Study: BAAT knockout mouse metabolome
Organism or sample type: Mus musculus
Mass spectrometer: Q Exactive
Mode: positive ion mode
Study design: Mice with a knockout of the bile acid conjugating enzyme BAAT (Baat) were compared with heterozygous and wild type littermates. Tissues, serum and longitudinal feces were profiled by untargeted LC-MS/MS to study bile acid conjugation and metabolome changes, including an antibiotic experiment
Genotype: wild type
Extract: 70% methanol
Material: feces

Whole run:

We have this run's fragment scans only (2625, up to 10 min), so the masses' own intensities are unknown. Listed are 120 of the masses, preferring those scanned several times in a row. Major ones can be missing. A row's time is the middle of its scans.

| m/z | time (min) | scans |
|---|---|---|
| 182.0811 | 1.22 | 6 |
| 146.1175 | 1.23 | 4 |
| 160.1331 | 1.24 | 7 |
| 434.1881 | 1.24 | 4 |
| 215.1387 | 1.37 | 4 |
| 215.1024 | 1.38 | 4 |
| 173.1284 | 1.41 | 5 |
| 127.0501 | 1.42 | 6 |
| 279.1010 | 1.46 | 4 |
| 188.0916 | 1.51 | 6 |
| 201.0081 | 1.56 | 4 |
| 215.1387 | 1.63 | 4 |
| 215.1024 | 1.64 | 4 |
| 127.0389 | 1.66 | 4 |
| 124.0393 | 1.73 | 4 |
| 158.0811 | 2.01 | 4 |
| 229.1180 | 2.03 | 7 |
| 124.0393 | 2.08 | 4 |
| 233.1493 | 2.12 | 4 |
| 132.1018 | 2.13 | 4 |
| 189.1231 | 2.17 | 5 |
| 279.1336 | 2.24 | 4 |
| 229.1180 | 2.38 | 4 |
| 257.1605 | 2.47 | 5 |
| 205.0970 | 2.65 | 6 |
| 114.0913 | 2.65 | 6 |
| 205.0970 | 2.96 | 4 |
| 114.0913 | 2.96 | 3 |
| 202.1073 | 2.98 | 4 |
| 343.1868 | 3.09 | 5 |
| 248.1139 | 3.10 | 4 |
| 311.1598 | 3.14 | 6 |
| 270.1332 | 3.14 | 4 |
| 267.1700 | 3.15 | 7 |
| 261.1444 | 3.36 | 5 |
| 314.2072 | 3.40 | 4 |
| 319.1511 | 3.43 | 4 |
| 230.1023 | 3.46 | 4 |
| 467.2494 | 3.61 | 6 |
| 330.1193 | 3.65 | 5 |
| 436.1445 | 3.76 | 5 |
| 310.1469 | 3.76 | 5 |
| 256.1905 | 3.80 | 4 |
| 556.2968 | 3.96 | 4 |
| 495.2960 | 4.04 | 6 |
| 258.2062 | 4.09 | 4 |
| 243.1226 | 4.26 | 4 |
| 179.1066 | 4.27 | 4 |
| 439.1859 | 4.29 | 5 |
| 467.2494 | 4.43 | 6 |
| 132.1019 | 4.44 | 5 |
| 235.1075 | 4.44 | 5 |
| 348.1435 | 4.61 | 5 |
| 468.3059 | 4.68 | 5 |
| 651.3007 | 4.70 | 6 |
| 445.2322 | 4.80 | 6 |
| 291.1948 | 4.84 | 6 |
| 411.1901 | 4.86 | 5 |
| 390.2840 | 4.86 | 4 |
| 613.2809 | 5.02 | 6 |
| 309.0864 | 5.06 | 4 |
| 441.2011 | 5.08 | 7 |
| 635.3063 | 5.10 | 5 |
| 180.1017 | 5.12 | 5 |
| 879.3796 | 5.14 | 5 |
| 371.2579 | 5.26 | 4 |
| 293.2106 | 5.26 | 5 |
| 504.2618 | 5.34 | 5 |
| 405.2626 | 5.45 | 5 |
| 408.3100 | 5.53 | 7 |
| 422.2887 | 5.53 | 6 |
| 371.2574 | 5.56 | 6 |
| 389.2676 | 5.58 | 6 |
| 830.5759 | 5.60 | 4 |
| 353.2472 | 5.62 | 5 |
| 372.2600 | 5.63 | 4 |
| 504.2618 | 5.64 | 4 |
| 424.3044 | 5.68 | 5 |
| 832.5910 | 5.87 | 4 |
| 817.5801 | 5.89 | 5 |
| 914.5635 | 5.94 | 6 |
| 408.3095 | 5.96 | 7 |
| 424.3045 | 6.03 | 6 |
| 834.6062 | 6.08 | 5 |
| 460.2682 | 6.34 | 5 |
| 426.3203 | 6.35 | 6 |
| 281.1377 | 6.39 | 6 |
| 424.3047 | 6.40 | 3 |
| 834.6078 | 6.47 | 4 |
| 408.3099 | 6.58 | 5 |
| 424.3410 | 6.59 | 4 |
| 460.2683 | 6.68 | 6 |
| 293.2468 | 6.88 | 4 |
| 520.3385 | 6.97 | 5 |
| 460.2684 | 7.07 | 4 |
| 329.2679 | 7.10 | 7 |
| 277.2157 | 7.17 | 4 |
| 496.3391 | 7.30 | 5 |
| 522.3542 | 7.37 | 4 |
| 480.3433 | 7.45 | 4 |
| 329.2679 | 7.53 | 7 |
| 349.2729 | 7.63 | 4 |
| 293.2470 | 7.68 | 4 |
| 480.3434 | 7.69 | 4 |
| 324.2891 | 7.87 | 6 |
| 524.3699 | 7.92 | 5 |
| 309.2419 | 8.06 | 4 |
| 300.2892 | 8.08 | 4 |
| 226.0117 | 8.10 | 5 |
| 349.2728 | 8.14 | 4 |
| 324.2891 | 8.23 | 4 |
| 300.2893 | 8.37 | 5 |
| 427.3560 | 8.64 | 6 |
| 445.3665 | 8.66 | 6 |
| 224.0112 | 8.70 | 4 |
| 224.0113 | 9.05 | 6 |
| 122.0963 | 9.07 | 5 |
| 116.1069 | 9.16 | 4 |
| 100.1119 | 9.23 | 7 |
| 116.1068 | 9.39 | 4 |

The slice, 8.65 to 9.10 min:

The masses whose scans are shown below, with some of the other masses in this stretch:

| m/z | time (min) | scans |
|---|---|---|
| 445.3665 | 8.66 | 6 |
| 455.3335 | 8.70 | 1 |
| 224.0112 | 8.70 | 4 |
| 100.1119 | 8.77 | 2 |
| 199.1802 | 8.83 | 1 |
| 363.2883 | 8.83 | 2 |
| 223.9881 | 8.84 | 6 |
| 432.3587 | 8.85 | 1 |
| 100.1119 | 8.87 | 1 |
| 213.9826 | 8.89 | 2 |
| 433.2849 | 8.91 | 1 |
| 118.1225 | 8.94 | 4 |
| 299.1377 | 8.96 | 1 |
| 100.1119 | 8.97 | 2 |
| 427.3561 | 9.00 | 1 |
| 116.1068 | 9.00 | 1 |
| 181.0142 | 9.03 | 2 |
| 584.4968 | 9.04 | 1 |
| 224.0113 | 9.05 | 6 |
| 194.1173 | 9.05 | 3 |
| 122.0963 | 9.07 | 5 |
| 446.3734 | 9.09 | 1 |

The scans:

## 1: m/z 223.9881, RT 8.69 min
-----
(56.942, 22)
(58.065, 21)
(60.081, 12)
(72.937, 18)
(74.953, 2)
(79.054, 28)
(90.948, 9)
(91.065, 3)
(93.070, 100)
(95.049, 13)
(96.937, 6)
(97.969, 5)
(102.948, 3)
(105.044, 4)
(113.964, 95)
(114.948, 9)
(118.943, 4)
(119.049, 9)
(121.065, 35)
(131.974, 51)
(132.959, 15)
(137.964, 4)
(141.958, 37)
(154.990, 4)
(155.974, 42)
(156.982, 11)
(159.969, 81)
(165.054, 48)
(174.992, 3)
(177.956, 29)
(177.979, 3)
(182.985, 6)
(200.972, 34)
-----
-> Likely inorganic or metal-containing ion.

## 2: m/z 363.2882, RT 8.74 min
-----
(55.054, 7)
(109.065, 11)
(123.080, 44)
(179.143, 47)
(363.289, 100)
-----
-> Best ion formula, uncertain: C23H39O3+.
Chance of each structure for C23H38O3 [M+H]+:
  7% CCCCCCCCC1CC(=O)C2OC3(CC4CCC3(C)C4(C)C)OC12
  6% CCCCCc1oc(C=CCCCCCCCCCC(=O)O)c(C)c1C (in silico)
  4% CCCCCCC=CC1CCC(=O)C1CC=CCCCC(=O)OC(C)C
  3% methyl 11-(3,4-dimethyl-5-pentylfuran-2-yl)undec-10-enoate, CCCCCc1oc(C=CCCCCCCCCC(=O)OC)c(C)c1C
  80% something else
Fragment ions:
  55.054 C4H7+
  109.065 C7H9O+
  123.080 C8H11O+
  179.143 C12H19O+ (C11H20O2 lost)
  363.289 precursor

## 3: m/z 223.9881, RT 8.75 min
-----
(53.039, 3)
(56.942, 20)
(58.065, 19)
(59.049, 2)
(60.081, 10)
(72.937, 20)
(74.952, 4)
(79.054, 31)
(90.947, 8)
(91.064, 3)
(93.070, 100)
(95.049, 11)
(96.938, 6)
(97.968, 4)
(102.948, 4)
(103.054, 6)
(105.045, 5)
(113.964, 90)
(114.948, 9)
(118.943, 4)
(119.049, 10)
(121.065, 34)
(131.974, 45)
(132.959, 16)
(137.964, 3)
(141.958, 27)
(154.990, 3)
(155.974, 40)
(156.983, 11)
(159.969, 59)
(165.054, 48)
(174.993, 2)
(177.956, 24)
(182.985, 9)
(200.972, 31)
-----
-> Likely inorganic or metal-containing ion.

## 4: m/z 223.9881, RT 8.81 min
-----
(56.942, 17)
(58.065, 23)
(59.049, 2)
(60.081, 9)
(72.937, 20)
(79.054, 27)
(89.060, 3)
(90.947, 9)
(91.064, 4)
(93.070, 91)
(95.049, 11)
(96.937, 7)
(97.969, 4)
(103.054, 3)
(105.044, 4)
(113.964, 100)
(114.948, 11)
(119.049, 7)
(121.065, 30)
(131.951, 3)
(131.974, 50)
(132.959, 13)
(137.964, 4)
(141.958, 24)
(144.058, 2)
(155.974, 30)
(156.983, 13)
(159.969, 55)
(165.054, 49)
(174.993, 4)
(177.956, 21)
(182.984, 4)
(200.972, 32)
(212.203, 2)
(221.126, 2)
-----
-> Likely inorganic or metal-containing ion.

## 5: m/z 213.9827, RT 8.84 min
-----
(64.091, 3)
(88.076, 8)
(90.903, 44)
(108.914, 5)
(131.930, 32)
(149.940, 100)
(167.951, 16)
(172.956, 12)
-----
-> Likely inorganic or metal-containing ion.

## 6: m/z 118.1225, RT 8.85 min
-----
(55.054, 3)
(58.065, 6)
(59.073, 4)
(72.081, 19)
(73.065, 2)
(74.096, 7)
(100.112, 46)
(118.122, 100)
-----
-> Likely N,N-Diethylethanolamine, CCN(CC)CCO (C6H15NO, [M+H]+). Likely class: Organonitrogen compounds.
Chance of each structure for C6H15NO [M+H]+:
  89% N,N-Diethylethanolamine, CCN(CC)CCO
  11% something else
Fragment ions:
  55.054 C4H7+
  58.065 C3H8N+ (C3H8O lost)
  72.081 C4H10N+ (C2H6O lost)
  74.096 C4H12N+ (C2H4O lost)
  100.112 C6H14N+ (H2O lost)
  118.122 precursor

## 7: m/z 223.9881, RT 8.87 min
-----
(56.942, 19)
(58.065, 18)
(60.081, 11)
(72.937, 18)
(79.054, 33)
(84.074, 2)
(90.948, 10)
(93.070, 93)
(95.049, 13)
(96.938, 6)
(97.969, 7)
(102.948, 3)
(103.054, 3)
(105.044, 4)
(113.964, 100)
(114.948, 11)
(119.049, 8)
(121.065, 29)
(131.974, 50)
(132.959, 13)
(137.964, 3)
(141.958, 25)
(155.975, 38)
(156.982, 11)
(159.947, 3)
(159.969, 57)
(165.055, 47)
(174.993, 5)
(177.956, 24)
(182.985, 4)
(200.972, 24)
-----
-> Likely inorganic or metal-containing ion.

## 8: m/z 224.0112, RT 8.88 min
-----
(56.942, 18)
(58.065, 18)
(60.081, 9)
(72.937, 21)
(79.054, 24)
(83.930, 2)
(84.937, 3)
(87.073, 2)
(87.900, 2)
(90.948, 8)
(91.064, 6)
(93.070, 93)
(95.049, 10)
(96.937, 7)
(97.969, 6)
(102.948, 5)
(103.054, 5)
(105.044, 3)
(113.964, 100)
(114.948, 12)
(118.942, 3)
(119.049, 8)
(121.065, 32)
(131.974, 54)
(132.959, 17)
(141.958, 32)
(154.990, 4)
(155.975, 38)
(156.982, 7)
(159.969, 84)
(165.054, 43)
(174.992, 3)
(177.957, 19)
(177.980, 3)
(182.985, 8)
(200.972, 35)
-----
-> Likely inorganic or metal-containing ion. A better scan would help confirm this.

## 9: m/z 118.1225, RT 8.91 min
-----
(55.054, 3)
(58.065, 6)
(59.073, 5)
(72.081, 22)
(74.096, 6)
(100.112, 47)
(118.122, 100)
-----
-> Likely N,N-Diethylethanolamine, CCN(CC)CCO (C6H15NO, [M+H]+). Likely class: Organonitrogen compounds.
Chance of each structure for C6H15NO [M+H]+:
  89% N,N-Diethylethanolamine, CCN(CC)CCO
  11% something else
Fragment ions:
  55.054 C4H7+
  58.065 C3H8N+ (C3H8O lost)
  72.081 C4H10N+ (C2H6O lost)
  74.096 C4H12N+ (C2H4O lost)
  100.112 C6H14N+ (H2O lost)
  118.122 precursor

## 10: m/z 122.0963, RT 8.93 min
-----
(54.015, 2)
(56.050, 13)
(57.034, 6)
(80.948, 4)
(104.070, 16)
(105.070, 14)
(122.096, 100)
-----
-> Ion formula C8H12N+; adduct and structure open.

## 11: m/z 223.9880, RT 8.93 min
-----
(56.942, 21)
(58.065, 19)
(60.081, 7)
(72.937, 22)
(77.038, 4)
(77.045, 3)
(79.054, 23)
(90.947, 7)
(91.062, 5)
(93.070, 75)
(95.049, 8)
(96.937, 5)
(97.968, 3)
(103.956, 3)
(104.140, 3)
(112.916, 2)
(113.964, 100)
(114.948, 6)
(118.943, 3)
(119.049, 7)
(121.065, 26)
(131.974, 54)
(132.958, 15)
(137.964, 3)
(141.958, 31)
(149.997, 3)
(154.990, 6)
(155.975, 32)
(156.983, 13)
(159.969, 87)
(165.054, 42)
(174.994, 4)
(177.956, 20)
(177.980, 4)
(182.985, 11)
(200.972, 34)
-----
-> Likely inorganic or metal-containing ion.

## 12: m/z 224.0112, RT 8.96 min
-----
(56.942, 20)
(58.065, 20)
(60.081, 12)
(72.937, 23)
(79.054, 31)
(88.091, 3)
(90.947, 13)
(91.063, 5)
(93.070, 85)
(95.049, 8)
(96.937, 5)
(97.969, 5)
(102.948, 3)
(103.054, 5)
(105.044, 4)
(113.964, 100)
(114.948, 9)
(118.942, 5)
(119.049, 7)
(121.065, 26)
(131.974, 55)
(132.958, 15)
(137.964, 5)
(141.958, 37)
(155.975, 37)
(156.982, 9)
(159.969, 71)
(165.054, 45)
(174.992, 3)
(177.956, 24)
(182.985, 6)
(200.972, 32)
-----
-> Likely inorganic or metal-containing ion. A better scan would help confirm this.

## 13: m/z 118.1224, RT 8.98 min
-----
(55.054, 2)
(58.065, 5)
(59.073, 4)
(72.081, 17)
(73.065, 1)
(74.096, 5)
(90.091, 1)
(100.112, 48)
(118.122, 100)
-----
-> Likely N,N-Diethylethanolamine, CCN(CC)CCO (C6H15NO, [M+H]+). Likely class: Organonitrogen compounds.
Chance of each structure for C6H15NO [M+H]+:
  89% N,N-Diethylethanolamine, CCN(CC)CCO
  11% something else
Fragment ions:
  58.065 C3H8N+ (C3H8O lost)
  72.081 C4H10N+ (C2H6O lost)
  74.096 C4H12N+ (C2H4O lost)
  100.112 C6H14N+ (H2O lost)
  118.122 precursor

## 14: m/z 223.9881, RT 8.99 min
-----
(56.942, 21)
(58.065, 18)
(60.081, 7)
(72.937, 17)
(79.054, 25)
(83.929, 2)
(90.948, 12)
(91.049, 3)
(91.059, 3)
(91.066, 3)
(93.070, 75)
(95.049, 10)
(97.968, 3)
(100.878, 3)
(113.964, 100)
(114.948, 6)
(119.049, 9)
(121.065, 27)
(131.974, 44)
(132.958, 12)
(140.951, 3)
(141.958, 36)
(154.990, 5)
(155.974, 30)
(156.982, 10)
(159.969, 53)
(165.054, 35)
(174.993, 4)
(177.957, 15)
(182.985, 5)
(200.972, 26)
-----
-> Likely inorganic or metal-containing ion.

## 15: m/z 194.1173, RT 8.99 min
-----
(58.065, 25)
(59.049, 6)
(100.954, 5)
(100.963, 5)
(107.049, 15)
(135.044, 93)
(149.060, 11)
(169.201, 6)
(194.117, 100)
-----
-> [M]+ of C11H16NO2; best candidate, uncertain: (4-carboxyphenyl)methyl-trimethylazanium, C[N+](C)(C)Cc1ccc(C(=O)O)cc1.
Chance of each structure for C11H16NO2 [M]+:
  56% (4-carboxyphenyl)methyl-trimethylazanium, C[N+](C)(C)Cc1ccc(C(=O)O)cc1
  6% (3-carboxyphenyl)methyl-trimethylazanium, C[N+](C)(C)Cc1cccc(C(=O)O)c1
  38% something else
Fragment ions:
  58.065 C3H8N+ (C8H8O2 lost)
  59.049 C3H7O+ (C8H9NO lost)
  107.049 C7H7O+ (C4H9NO lost)
  135.044 C8H7O2+ (C3H9N lost)
  149.060 C9H9O2+ (C2H7N lost)
  194.117 precursor

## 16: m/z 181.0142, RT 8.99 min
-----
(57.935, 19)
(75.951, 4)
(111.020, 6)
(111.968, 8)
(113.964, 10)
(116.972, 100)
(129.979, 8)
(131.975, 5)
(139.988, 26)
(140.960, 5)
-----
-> Likely inorganic or metal-containing ion.

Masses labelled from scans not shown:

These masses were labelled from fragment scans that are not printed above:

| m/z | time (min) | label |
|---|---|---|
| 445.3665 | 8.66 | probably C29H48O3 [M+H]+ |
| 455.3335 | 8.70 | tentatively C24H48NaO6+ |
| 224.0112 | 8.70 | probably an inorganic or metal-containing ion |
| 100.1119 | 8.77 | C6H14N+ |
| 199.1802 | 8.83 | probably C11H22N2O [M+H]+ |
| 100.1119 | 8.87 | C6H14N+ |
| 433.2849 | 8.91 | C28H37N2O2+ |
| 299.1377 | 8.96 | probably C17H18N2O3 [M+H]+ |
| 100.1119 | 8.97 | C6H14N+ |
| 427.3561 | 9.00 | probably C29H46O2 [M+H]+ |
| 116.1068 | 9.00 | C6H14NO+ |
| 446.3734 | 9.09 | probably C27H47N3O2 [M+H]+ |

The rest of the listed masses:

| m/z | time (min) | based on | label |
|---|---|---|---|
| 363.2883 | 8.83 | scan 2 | tentatively C23H39O3+ |
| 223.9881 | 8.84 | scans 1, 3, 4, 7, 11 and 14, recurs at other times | probably an inorganic or metal-containing ion (perhaps background, or a peak's tail) |
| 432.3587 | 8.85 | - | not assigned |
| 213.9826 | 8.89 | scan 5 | probably an inorganic or metal-containing ion |
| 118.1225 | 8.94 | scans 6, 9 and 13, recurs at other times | likely N,N-Diethylethanolamine, C6H15NO [M+H]+, usually a lab contaminant (perhaps background, or a peak's tail) |
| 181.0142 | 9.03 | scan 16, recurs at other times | probably an inorganic or metal-containing ion (perhaps background, or a peak's tail) |
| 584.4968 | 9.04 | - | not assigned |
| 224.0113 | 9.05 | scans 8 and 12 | probably an inorganic or metal-containing ion |
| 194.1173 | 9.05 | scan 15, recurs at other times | tentatively (4-carboxyphenyl)methyl-trimethylazanium, C11H16NO2 [M]+, usually a lab contaminant (perhaps background, or a peak's tail) |
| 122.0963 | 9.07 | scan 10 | probably C8H12N+ |